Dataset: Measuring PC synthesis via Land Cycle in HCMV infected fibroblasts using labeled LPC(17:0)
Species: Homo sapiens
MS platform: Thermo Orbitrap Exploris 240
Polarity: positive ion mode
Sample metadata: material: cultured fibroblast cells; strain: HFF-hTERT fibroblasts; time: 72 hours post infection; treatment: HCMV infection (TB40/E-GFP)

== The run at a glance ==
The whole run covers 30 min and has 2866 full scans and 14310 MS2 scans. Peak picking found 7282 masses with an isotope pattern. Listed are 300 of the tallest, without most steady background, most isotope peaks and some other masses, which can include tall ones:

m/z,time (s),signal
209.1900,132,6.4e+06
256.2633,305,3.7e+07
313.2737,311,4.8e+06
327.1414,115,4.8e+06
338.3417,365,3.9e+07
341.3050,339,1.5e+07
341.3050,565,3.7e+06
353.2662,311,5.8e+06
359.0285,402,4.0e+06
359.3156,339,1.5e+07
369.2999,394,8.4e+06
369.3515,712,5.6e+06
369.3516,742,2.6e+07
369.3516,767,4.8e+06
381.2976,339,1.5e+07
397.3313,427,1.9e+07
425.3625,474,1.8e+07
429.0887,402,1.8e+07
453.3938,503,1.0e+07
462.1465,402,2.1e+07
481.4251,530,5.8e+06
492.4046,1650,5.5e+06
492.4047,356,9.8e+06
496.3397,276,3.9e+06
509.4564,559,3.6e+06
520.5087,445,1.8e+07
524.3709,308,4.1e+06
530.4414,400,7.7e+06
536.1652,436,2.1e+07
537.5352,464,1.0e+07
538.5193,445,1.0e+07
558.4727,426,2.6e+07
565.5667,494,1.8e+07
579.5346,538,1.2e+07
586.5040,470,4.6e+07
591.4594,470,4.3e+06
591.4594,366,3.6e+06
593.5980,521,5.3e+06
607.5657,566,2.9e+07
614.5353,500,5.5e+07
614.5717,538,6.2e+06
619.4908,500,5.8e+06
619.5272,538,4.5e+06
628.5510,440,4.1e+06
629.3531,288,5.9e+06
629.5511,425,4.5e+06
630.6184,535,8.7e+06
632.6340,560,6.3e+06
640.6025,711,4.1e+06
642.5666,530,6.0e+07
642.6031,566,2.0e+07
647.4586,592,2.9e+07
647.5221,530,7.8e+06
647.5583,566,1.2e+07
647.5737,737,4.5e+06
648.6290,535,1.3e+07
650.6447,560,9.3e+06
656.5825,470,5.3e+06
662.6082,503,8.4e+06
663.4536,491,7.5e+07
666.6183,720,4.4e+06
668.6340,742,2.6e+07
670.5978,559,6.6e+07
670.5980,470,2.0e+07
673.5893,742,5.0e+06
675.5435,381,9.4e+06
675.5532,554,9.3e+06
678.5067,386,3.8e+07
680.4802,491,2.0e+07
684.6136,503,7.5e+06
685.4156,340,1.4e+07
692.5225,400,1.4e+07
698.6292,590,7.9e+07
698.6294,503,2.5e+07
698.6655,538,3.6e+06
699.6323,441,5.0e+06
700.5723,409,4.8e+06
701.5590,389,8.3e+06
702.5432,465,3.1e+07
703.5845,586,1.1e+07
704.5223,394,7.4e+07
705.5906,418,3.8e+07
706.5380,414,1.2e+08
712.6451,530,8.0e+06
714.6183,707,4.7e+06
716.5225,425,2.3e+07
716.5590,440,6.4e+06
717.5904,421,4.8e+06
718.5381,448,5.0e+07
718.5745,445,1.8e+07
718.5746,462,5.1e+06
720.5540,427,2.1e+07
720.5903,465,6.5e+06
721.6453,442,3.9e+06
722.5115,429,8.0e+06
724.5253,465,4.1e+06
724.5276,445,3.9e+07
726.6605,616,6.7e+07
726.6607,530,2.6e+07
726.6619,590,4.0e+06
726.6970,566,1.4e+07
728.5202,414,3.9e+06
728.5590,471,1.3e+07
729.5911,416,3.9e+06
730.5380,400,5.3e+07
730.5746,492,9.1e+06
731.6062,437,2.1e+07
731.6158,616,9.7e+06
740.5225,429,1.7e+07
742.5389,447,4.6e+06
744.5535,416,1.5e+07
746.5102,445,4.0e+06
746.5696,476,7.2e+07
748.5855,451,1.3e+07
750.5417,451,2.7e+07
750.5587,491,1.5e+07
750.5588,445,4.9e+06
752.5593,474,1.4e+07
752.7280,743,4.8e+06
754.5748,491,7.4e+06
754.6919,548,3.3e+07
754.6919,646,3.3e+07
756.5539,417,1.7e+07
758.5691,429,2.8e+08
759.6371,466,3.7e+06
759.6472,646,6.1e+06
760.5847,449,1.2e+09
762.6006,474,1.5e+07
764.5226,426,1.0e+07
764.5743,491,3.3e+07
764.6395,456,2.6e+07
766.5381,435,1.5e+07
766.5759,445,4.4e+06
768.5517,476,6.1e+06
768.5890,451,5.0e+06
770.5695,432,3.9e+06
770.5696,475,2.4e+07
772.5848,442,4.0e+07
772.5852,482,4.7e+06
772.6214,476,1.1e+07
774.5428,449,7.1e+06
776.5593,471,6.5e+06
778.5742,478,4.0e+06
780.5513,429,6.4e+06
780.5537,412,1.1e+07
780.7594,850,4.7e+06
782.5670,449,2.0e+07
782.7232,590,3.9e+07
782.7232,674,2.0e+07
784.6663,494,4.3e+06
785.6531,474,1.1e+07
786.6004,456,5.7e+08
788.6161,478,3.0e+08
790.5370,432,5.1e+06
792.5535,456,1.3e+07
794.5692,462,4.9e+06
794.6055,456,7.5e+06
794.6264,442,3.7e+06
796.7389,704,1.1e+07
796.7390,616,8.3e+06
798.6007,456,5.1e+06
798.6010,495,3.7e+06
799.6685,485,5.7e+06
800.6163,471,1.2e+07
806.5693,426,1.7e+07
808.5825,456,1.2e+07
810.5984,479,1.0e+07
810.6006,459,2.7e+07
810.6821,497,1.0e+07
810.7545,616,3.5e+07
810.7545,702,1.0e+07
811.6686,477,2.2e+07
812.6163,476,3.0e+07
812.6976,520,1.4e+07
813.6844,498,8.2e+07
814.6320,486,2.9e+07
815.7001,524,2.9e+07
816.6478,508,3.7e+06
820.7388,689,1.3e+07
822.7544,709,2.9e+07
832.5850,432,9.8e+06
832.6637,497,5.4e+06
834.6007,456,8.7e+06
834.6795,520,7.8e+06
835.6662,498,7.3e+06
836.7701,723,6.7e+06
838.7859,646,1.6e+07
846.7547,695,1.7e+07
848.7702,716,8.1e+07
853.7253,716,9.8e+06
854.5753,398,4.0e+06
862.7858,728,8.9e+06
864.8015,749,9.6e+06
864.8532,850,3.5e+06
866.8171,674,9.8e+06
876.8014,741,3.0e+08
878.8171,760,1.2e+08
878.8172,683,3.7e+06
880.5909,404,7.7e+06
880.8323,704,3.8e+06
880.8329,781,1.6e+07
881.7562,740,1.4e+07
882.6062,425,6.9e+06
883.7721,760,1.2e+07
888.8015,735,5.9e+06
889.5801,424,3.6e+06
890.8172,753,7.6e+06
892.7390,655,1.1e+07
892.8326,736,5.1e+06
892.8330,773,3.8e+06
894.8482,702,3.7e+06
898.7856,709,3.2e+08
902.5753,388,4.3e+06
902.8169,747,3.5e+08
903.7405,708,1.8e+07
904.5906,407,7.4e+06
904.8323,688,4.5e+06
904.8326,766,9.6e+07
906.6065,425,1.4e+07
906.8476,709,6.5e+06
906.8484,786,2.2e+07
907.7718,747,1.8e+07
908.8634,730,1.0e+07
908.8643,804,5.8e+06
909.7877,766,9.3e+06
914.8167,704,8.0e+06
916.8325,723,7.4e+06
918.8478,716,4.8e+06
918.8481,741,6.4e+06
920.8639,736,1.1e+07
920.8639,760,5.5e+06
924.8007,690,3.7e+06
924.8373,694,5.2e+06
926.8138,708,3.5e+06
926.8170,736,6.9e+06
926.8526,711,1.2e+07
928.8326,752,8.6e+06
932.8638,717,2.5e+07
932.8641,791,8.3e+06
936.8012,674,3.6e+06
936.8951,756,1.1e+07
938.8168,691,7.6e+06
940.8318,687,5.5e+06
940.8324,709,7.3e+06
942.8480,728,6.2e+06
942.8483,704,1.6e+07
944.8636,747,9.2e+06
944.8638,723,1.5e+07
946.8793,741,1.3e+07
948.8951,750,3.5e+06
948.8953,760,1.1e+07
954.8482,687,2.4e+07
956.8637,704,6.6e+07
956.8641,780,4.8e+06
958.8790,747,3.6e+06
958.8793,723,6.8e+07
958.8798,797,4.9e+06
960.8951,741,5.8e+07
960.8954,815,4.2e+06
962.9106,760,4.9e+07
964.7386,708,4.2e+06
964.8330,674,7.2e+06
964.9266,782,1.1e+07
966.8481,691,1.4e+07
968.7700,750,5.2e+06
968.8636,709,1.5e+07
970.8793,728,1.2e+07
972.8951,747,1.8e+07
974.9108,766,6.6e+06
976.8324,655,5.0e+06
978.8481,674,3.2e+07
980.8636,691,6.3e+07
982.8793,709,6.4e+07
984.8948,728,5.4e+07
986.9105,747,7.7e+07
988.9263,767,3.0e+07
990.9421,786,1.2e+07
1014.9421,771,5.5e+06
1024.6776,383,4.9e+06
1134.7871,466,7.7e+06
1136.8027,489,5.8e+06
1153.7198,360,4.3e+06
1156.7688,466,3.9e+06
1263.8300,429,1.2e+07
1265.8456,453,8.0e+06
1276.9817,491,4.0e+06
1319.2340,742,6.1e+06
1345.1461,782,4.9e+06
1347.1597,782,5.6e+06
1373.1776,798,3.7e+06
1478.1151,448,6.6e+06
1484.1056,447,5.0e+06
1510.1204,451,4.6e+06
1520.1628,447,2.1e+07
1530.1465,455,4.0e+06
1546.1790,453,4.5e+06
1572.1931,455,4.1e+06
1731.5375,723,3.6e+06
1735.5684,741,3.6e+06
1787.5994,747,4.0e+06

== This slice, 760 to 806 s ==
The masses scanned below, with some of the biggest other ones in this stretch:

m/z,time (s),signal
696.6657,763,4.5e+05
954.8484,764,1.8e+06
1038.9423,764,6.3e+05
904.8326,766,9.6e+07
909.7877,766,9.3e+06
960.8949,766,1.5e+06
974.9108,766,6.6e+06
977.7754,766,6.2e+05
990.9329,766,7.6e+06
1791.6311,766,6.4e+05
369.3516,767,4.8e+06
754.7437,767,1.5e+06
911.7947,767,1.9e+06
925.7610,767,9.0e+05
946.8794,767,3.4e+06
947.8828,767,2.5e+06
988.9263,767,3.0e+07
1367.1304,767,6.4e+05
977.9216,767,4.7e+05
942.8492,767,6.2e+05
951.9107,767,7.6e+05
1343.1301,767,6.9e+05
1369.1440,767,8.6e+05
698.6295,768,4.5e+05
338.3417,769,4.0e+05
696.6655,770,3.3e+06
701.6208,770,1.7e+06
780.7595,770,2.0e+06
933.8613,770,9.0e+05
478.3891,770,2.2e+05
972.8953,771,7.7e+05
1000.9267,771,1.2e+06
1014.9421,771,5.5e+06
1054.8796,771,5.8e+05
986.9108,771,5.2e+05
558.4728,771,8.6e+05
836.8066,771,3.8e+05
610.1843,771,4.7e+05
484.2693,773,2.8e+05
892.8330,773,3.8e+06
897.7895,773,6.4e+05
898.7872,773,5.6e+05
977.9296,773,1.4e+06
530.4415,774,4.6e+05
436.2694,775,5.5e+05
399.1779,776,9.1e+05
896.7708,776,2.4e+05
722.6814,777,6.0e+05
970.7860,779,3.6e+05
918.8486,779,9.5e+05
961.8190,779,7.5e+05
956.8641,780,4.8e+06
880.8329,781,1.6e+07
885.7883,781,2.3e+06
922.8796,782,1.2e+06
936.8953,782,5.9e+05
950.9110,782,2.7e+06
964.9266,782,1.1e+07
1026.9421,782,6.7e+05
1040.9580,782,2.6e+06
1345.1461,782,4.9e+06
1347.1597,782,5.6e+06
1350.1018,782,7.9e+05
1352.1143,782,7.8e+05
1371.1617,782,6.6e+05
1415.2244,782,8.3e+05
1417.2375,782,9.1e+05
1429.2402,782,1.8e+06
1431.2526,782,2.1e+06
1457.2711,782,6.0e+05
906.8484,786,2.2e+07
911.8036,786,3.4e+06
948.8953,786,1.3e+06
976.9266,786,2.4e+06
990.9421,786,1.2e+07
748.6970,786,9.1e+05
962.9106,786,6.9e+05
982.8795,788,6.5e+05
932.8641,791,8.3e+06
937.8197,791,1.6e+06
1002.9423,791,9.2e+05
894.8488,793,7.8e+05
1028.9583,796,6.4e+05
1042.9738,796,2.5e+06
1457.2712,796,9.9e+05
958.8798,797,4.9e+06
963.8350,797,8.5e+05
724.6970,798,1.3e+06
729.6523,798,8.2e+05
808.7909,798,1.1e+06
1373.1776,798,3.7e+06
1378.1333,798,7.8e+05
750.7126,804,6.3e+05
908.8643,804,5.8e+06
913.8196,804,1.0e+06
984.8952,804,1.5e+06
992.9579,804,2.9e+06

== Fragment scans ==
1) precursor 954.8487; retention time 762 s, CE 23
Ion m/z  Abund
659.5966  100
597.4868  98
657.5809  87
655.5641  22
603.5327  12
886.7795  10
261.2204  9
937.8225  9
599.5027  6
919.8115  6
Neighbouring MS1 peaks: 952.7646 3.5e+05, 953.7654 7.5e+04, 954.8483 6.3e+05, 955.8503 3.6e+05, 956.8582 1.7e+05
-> [M+NH4]+ of TG 58:5, C61H108O6 (rule-based lipid annotation).
Peak formulas, by exact mass:
261.2204 = C18H29O+
597.4868 = C39H65O4+
599.5027 = C39H67O4+
603.5327 = C39H71O4+
655.5641 = C43H75O4+
657.5809 = C43H77O4+
659.5966 = C43H79O4+
886.7795 = C60H102O4+•
919.8115 = C61H107O5+ (loss of H2O + NH3)
937.8225 = C61H109O6+ (loss of NH3)

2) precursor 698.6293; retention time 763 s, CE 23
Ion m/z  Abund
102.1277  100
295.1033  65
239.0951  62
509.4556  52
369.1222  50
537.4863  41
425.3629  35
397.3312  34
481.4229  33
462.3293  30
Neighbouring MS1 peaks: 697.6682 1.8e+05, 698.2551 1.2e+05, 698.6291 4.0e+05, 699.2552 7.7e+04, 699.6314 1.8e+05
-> The ion is C42H84NO6+.

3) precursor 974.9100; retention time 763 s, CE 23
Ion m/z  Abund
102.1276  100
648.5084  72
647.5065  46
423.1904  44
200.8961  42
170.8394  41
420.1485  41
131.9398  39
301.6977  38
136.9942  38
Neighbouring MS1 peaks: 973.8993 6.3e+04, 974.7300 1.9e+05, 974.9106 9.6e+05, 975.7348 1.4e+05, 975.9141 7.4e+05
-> Tentative composition C62H120NO6+. A better scan would help confirm this.

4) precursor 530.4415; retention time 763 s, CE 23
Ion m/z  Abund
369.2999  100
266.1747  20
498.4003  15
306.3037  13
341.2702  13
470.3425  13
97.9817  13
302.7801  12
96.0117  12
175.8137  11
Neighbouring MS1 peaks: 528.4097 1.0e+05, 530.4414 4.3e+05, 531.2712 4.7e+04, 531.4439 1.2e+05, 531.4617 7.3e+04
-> Tentative composition C30H60NO6+.
Peak formulas, by exact mass:
266.1747 = C15H24NO3+
369.2999 = C22H41O4+

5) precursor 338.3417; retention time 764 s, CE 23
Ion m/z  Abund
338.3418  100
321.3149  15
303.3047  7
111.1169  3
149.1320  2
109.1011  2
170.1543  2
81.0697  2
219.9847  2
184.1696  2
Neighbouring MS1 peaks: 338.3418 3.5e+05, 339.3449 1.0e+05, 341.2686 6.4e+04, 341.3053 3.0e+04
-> Likely the lipid FA 22:1 amide (C22H43NO, [M+H]+). Estimated probability 0.73.
Peak formulas, by exact mass:
81.0697 = C6H9+
109.1011 = C8H13+
111.1169 = C8H15+
149.1320 = C11H17+
170.1543 = C10H20NO+
184.1696 = C11H22NO+
303.3047 = C22H39+ (loss of H2O + NH3)
321.3149 = C22H41O+ (loss of NH3)
338.3418 = C22H44NO+ (precursor)

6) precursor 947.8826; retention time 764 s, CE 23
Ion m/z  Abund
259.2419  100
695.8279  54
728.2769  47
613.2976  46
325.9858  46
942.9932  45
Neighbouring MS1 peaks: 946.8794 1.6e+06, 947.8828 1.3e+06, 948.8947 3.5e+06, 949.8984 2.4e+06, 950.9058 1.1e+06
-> Tentative composition C60H116NO6+. What was isolated is the M+1 isotope of that ion.

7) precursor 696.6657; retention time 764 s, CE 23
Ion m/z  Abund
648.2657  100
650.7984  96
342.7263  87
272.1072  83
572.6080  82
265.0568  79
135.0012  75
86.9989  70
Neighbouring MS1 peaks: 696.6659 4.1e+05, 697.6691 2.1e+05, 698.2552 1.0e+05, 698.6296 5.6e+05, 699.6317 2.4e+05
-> Tentative composition C47H86NO2+. This ion alone may not settle the call. Much of the strong signal is not assigned to this ion.

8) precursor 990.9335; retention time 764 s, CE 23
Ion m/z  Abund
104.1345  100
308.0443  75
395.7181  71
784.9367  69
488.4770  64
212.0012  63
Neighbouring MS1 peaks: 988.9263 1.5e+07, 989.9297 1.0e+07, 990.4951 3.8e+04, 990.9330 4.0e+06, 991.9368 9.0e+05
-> Tentative composition C63H122NO6+. What was isolated is the M+2 isotope of that ion.

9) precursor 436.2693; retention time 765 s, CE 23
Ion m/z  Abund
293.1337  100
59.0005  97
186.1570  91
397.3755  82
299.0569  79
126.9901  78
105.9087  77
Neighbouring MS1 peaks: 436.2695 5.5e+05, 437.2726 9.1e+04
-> Tentative composition C24H38NO6+. This ion alone may not settle the call. Much of the strong signal is not assigned to this ion.

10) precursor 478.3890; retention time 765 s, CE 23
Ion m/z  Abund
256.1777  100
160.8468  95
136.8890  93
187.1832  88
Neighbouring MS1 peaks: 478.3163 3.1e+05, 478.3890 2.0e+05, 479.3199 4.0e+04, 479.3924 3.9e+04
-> Tentative composition C29H52NO4+. A better scan would help confirm this. Much of the strong signal is not assigned to this ion. The spectrum may be mixed.

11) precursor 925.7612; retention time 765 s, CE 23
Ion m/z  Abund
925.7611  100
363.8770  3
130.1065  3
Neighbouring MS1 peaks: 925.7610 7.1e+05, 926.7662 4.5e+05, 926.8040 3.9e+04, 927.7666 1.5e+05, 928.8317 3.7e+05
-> Tentative composition C57H106KO6+. This ion alone may not settle the call.

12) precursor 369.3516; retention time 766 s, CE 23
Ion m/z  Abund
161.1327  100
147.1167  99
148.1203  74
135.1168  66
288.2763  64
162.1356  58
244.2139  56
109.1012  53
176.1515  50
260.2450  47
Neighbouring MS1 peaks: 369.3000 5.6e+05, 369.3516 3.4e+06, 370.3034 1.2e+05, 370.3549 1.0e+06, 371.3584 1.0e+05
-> The ion is C27H45+. May be an in-source fragment. Estimated probability 0.95.
Peak formulas, by exact mass:
109.1012 = C8H13+
135.1168 = C10H15+
147.1167 = C11H15+
161.1327 = C12H17+

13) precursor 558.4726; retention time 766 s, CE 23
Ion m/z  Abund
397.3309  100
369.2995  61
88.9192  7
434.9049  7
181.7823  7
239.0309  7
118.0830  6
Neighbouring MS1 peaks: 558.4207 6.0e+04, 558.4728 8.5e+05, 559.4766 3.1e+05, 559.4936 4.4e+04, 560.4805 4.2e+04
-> Tentative composition C32H64NO6+.
Peak formulas, by exact mass:
369.2995 = C22H41O4+
397.3309 = C24H45O4+

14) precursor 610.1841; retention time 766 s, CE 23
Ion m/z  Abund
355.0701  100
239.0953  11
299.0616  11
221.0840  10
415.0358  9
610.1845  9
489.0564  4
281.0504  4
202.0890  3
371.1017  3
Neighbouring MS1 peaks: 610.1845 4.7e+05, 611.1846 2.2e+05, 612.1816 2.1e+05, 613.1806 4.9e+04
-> Likely siloxane background ion. Estimated probability 0.95.

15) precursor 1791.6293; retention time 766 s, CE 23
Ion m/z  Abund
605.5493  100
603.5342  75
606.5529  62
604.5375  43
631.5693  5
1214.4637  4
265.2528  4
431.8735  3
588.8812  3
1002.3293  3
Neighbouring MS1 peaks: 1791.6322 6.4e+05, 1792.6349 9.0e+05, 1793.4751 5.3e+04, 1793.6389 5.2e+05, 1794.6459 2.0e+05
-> The ion is C114H216NO12+. This ion alone may not settle the call. Much of the strong signal is not assigned to this ion.

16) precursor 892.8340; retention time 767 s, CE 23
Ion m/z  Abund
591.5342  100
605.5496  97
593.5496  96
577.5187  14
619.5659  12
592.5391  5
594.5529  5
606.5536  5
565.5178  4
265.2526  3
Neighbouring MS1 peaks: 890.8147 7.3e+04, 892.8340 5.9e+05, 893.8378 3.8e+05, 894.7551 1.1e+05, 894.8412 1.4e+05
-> Lipid: TG 53:1 (C56H106O6, [M+NH4]+).
Peak formulas, by exact mass:
577.5187 = C37H69O4+
591.5342 = C38H71O4+
593.5496 = C38H73O4+
605.5496 = C39H73O4+
619.5659 = C40H75O4+

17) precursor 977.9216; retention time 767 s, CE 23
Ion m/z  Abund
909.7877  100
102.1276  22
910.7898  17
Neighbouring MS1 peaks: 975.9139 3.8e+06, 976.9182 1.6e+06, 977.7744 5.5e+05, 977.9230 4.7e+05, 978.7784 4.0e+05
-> Tentative composition C61H121N2O6+. This ion alone may not settle the call. Much of the strong signal is not assigned to this ion. The spectrum may be mixed.

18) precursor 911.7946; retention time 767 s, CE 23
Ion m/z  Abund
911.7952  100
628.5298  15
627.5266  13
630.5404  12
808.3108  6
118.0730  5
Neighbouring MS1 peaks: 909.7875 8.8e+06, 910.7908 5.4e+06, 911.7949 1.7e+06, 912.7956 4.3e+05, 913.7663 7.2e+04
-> Tentative composition C57H106NaO6+. What was isolated is the M+2 isotope of that ion.

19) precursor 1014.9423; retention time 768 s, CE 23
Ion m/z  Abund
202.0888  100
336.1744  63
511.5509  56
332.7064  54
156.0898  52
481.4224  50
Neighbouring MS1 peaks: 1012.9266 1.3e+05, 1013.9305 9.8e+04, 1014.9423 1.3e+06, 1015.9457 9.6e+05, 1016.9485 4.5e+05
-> Tentative composition C65H124NO6+. Much of the strong signal is not assigned to this ion.

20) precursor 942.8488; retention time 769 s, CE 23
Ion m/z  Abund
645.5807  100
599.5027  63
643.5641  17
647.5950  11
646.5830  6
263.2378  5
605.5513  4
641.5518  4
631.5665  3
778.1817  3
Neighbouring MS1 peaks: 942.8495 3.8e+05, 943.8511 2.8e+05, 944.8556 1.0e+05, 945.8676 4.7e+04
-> [M+NH4]+ of TG 57:4, C60H108O6 (rule-based lipid annotation).
Peak formulas, by exact mass:
263.2378 = C18H31O+
599.5027 = C39H67O4+
605.5513 = C39H73O4+
641.5518 = C42H73O4+
643.5641 = C42H75O4+
645.5807 = C42H77O4+

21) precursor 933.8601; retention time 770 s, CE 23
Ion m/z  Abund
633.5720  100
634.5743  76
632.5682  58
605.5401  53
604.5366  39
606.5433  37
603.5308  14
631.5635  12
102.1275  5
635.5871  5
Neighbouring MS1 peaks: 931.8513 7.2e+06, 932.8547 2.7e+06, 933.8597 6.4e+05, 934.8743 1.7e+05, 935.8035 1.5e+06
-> Tentative composition C58H113N2O6+. This ion alone may not settle the call.

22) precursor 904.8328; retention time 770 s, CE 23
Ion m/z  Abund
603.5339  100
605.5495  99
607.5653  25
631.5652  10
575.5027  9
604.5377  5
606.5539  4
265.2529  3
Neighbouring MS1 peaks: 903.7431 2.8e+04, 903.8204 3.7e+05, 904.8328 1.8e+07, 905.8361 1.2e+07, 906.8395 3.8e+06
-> Appears at about the same time as scan 11, and together they fit one molecule, C57H106O6, as [M+K]+ there and [M+NH4]+ here. triacylglycerol; TG 54:2; C57H106O6; [M+NH4]+.
Peak formulas, by exact mass:
575.5027 = C37H67O4+
603.5339 = C39H71O4+
605.5495 = C39H73O4+
607.5653 = C39H75O4+
631.5652 = C41H75O4+

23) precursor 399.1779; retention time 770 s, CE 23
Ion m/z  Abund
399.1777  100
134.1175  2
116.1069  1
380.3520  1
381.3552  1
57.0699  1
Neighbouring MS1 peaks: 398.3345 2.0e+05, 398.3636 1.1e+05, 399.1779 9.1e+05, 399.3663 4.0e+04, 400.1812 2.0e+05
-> Tentative composition C21H28NaO6+. This ion alone may not settle the call.

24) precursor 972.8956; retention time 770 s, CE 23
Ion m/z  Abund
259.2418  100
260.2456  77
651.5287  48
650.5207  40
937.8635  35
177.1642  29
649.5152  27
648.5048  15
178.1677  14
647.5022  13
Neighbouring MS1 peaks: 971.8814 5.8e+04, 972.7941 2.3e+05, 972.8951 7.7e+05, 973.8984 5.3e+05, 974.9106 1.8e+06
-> Tentative composition C62H118NO6+.

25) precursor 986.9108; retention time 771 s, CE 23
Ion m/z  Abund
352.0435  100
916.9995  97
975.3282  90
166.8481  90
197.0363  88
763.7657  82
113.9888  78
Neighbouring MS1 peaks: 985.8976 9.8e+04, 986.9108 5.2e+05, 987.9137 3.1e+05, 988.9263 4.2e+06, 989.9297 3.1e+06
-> Tentative composition C63H120NO6+.

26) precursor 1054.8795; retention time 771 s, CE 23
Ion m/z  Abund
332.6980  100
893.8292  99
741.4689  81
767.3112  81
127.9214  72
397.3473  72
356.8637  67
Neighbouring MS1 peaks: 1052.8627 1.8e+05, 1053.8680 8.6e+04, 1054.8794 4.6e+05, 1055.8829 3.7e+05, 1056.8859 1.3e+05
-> Tentative composition C69H116NO6+. Much of the strong signal is not assigned to this ion.

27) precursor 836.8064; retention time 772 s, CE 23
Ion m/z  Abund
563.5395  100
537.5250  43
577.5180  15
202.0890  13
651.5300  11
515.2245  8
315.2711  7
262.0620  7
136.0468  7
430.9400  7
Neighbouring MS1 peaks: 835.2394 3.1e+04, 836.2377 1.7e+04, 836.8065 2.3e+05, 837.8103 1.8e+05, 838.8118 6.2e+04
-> Tentative composition C53H106NO5+.
Peak formulas, by exact mass:
537.5250 = C35H69O3+
563.5395 = C37H71O3+

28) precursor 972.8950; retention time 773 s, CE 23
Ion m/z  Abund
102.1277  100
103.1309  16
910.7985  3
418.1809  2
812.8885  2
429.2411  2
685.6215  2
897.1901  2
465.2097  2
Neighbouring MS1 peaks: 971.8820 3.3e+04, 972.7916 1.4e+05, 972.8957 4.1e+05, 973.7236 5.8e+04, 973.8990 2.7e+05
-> Tentative composition C62H118NO6+. Estimated probability 0.82. Class: Glycerolipids.

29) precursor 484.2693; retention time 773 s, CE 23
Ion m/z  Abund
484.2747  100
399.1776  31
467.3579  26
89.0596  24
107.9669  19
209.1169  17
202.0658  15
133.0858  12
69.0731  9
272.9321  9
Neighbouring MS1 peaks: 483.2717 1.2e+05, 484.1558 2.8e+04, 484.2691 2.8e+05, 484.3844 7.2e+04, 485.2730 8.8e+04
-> Unknown.

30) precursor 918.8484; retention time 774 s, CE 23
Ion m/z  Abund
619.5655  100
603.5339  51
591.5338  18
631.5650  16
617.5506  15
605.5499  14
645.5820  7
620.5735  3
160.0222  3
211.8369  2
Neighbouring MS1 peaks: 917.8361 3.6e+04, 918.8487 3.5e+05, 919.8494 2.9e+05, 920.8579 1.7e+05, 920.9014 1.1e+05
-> Lipid: TG 55:2 (C58H108O6, [M+NH4]+).
Peak formulas, by exact mass:
591.5338 = C38H71O4+
603.5339 = C39H71O4+
605.5499 = C39H73O4+
617.5506 = C40H73O4+
619.5655 = C40H75O4+
631.5650 = C41H75O4+
645.5820 = C42H77O4+

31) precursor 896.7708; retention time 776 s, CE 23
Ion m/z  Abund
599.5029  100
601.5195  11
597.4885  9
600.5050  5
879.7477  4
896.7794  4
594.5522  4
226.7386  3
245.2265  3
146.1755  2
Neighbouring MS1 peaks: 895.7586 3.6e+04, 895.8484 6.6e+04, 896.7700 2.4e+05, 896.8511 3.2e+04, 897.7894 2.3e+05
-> triacylglycerol; TG 54:6; C57H98O6; [M+NH4]+.
Peak formulas, by exact mass:
597.4885 = C39H65O4+
599.5029 = C39H67O4+
601.5195 = C39H69O4+
896.7794 = C57H102NO6+ (precursor)

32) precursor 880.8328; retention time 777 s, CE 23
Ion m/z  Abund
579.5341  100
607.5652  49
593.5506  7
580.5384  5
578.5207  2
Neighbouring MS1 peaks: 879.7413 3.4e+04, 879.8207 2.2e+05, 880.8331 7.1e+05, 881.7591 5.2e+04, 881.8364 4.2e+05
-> triacylglycerol; TG 52:0; C55H106O6; [M+NH4]+.
Peak formulas, by exact mass:
579.5341 = C37H71O4+
593.5506 = C38H73O4+
607.5652 = C39H75O4+

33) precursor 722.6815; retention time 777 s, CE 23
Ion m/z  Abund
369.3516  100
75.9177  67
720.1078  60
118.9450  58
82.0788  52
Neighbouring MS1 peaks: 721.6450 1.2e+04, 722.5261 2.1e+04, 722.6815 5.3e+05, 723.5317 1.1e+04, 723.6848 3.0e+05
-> CE 22:2, C49H84O2, [M+NH4]+; cholesteryl ester by its class-specific fragments.
Peak formulas, by exact mass:
369.3516 = C27H45+

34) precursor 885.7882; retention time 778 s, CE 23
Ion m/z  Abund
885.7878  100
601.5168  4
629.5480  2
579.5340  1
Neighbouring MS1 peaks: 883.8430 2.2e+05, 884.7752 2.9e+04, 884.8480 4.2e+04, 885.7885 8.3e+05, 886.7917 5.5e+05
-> Elutes with scan 32, and together they fit one molecule, C55H106O6, as [M+NH4]+ there and [M+Na]+ here. So this ion is probably C55H106NaO6+.
Peak formulas, by exact mass:
579.5340 = C37H71O4+
601.5168 = C37H70NaO4+
629.5480 = C39H74NaO4+
885.7878 = C55H106NaO6+ (precursor)

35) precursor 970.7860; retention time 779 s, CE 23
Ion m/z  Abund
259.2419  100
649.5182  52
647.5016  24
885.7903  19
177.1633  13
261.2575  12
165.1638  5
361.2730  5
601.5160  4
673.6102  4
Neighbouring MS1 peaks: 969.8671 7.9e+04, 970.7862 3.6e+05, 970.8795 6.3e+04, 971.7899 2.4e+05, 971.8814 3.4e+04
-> Lipid: TG 60:11 (C63H100O6, [M+NH4]+).
Peak formulas, by exact mass:
165.1638 = C12H21+
177.1633 = C13H21+
259.2419 = C19H31+
261.2575 = C19H33+
361.2730 = C23H37O3+
647.5016 = C43H67O4+
649.5182 = C43H69O4+
885.7903 = C60H103NO3+•

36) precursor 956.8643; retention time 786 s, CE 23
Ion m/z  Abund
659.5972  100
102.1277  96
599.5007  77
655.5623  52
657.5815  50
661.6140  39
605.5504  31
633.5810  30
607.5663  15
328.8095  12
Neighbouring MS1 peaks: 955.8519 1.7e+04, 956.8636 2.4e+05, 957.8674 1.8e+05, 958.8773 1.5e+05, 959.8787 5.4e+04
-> The ion is C61H114NO6+. Estimated probability 0.99.
Peak formulas, by exact mass:
605.5504 = C39H73O4+
607.5663 = C39H75O4+
633.5810 = C41H77O4+
657.5815 = C43H77O4+
659.5972 = C43H79O4+
661.6140 = C43H81O4+

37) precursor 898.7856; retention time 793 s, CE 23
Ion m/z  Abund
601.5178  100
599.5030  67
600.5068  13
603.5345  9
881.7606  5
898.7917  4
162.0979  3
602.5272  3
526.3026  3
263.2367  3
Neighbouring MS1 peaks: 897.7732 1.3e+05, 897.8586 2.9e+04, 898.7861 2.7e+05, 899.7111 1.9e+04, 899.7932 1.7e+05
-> C57H104NO6+; most likely C57H100O6 as [M+NH4]+. No structure assigned. Estimated probability 0.96. Class: Glycerolipids.
Peak formulas, by exact mass:
599.5030 = C39H67O4+
601.5178 = C39H69O4+
603.5345 = C39H71O4+
881.7606 = C57H101O6+ (loss of NH3)
898.7917 = C57H104NO6+ (precursor)

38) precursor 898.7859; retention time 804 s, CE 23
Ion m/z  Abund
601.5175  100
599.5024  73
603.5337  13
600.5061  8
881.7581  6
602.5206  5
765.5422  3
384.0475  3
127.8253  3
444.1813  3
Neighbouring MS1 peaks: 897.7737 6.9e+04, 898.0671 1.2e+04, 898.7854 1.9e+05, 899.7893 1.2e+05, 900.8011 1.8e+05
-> [M+NH4]+ of TG 54:5, C57H100O6 (rule-based lipid annotation).
Peak formulas, by exact mass:
599.5024 = C39H67O4+
601.5175 = C39H69O4+
603.5337 = C39H71O4+
881.7581 = C57H101O6+ (loss of NH3)

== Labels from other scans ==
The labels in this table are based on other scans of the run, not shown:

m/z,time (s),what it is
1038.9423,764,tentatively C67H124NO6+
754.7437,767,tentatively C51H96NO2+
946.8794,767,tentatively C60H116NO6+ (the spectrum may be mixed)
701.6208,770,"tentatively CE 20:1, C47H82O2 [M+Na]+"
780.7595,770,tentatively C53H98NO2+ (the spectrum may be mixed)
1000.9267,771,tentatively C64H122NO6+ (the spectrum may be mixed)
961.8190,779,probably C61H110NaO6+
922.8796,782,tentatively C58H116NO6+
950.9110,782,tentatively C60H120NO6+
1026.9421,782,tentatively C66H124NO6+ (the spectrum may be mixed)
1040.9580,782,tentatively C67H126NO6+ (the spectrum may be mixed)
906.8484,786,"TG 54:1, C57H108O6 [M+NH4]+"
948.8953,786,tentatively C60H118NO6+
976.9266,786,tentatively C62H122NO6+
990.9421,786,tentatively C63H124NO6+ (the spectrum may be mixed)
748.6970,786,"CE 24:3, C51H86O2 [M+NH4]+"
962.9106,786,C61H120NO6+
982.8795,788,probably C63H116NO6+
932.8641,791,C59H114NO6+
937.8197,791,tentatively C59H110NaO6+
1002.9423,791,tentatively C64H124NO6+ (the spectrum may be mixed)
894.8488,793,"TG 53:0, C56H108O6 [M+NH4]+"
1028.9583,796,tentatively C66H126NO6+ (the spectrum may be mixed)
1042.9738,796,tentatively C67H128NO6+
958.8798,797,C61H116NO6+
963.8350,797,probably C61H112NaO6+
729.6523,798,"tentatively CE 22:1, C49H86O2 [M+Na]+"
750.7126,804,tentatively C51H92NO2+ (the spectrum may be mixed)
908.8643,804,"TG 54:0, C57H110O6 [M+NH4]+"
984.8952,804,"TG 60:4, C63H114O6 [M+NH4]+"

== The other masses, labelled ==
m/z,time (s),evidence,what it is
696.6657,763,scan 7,tentatively C47H86NO2+ (the spectrum may be mixed)
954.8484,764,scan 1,"TG 58:5, C61H108O6 [M+NH4]+"
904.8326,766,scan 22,"TG 54:2, C57H106O6 [M+NH4]+"
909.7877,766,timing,probably [M+Na]+ of the molecule that gives 904.8326 (TG 54:2)
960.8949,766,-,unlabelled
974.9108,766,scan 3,tentatively C62H120NO6+
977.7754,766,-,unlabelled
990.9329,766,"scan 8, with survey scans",probably an isotope peak of 988.9263
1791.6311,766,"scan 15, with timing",probably [2M+NH4]+ of the molecule that gives 904.8326 (TG 54:2)
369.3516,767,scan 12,C27H45+
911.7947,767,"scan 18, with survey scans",probably an isotope peak of 909.7877
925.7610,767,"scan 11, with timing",probably [M+K]+ of the molecule that gives 904.8326 (TG 54:2)
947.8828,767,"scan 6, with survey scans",probably an isotope peak of 946.8794
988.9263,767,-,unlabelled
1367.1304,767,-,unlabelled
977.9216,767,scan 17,tentatively C61H121N2O6+ (the spectrum may be mixed)
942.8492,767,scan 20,"TG 57:4, C60H108O6 [M+NH4]+"
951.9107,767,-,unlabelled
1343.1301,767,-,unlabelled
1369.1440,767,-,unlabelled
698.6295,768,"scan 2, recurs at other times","probably C42H84NO6+ (perhaps background, or a peak's tail)"
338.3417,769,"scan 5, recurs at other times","likely FA 22:1 amide, C22H43NO [M+H]+, usually a lab contaminant (perhaps background, or a peak's tail)"
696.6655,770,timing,probably [M+NH4]+ of the molecule that gives 701.6208 (tentatively CE 20:1)
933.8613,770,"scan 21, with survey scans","probably an isotope peak of 930.8484, and not the ion that its scan alone suggests"
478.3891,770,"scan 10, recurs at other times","tentatively C29H52NO4+ (the spectrum may be mixed) (perhaps background, or a peak's tail)"
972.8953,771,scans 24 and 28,tentatively C62H118NO6+
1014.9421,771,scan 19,tentatively C65H124NO6+ (the spectrum may be mixed)
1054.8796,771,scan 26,tentatively C69H116NO6+ (the spectrum may be mixed)
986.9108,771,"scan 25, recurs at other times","tentatively C63H120NO6+ (perhaps background, or a peak's tail)"
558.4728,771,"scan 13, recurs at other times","tentatively C32H64NO6+ (perhaps background, or a peak's tail)"
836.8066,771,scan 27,tentatively C53H106NO5+
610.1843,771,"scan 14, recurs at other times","probably a siloxane background ion (perhaps background, or a peak's tail)"
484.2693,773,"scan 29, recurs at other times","unlabelled (perhaps background, or a peak's tail)"
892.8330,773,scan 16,"TG 53:1, C56H106O6 [M+NH4]+"
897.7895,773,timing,probably [M+Na]+ of the molecule that gives 892.8330 (TG 53:1)
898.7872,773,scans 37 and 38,"TG 54:5, C57H100O6 [M+NH4]+"
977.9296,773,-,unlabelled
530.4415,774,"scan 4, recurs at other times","tentatively C30H60NO6+ (perhaps background, or a peak's tail)"
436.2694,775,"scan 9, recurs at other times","tentatively C24H38NO6+ (the spectrum may be mixed) (perhaps background, or a peak's tail)"
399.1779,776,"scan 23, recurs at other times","tentatively C21H28NaO6+ (perhaps background, or a peak's tail)"
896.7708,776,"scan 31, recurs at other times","TG 54:6, C57H98O6 [M+NH4]+ (perhaps background, or a peak's tail)"
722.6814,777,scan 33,"CE 22:2, C49H84O2 [M+NH4]+"
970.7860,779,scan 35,"TG 60:11, C63H100O6 [M+NH4]+"
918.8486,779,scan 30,"TG 55:2, C58H108O6 [M+NH4]+"
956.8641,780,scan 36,C61H114NO6+
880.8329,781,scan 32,"TG 52:0, C55H106O6 [M+NH4]+"
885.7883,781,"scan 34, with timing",probably [M+Na]+ of the molecule that gives 880.8329 (TG 52:0)
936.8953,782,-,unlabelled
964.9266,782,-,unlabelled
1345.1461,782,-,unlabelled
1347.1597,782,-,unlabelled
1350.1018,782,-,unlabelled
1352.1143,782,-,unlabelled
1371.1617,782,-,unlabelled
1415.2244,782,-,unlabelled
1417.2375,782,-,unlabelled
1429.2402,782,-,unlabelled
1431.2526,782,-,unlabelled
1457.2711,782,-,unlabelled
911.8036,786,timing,probably [M+Na]+ of the molecule that gives 906.8484 (TG 54:1)
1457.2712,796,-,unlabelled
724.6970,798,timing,probably [M+NH4]+ of the molecule that gives 729.6523 (tentatively CE 22:1)
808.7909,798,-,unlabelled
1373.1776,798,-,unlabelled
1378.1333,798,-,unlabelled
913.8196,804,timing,probably [M+Na]+ of the molecule that gives 908.8643 (TG 54:0)
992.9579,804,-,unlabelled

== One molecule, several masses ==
- At 766 s, 4 masses probably come from one molecule, TG 54:2 (C57H106O6): 904.8326 [M+NH4]+, 909.7877 [M+Na]+, 925.7610 [M+K]+ and 1791.6311 [2M+NH4]+.
- At 770 s, 2 masses probably come from one molecule, tentatively CE 20:1 (C47H82O2): 701.6208 [M+Na]+ and 696.6655 [M+NH4]+.
- At 773 s, 2 masses probably come from one molecule, TG 53:1 (C56H106O6): 892.8330 [M+NH4]+ and 897.7895 [M+Na]+.
- At 781 s, 2 masses probably come from one molecule, TG 52:0 (C55H106O6): 880.8329 [M+NH4]+ and 885.7883 [M+Na]+.
- At 786 s, 2 masses probably come from one molecule, TG 54:1 (C57H108O6): 906.8484 [M+NH4]+ and 911.8036 [M+Na]+.
- At 798 s, 2 masses probably come from one molecule, tentatively CE 22:1 (C49H86O2): 729.6523 [M+Na]+ and 724.6970 [M+NH4]+.
- At 804 s, 2 masses probably come from one molecule, TG 54:0 (C57H110O6): 908.8643 [M+NH4]+ and 913.8196 [M+Na]+.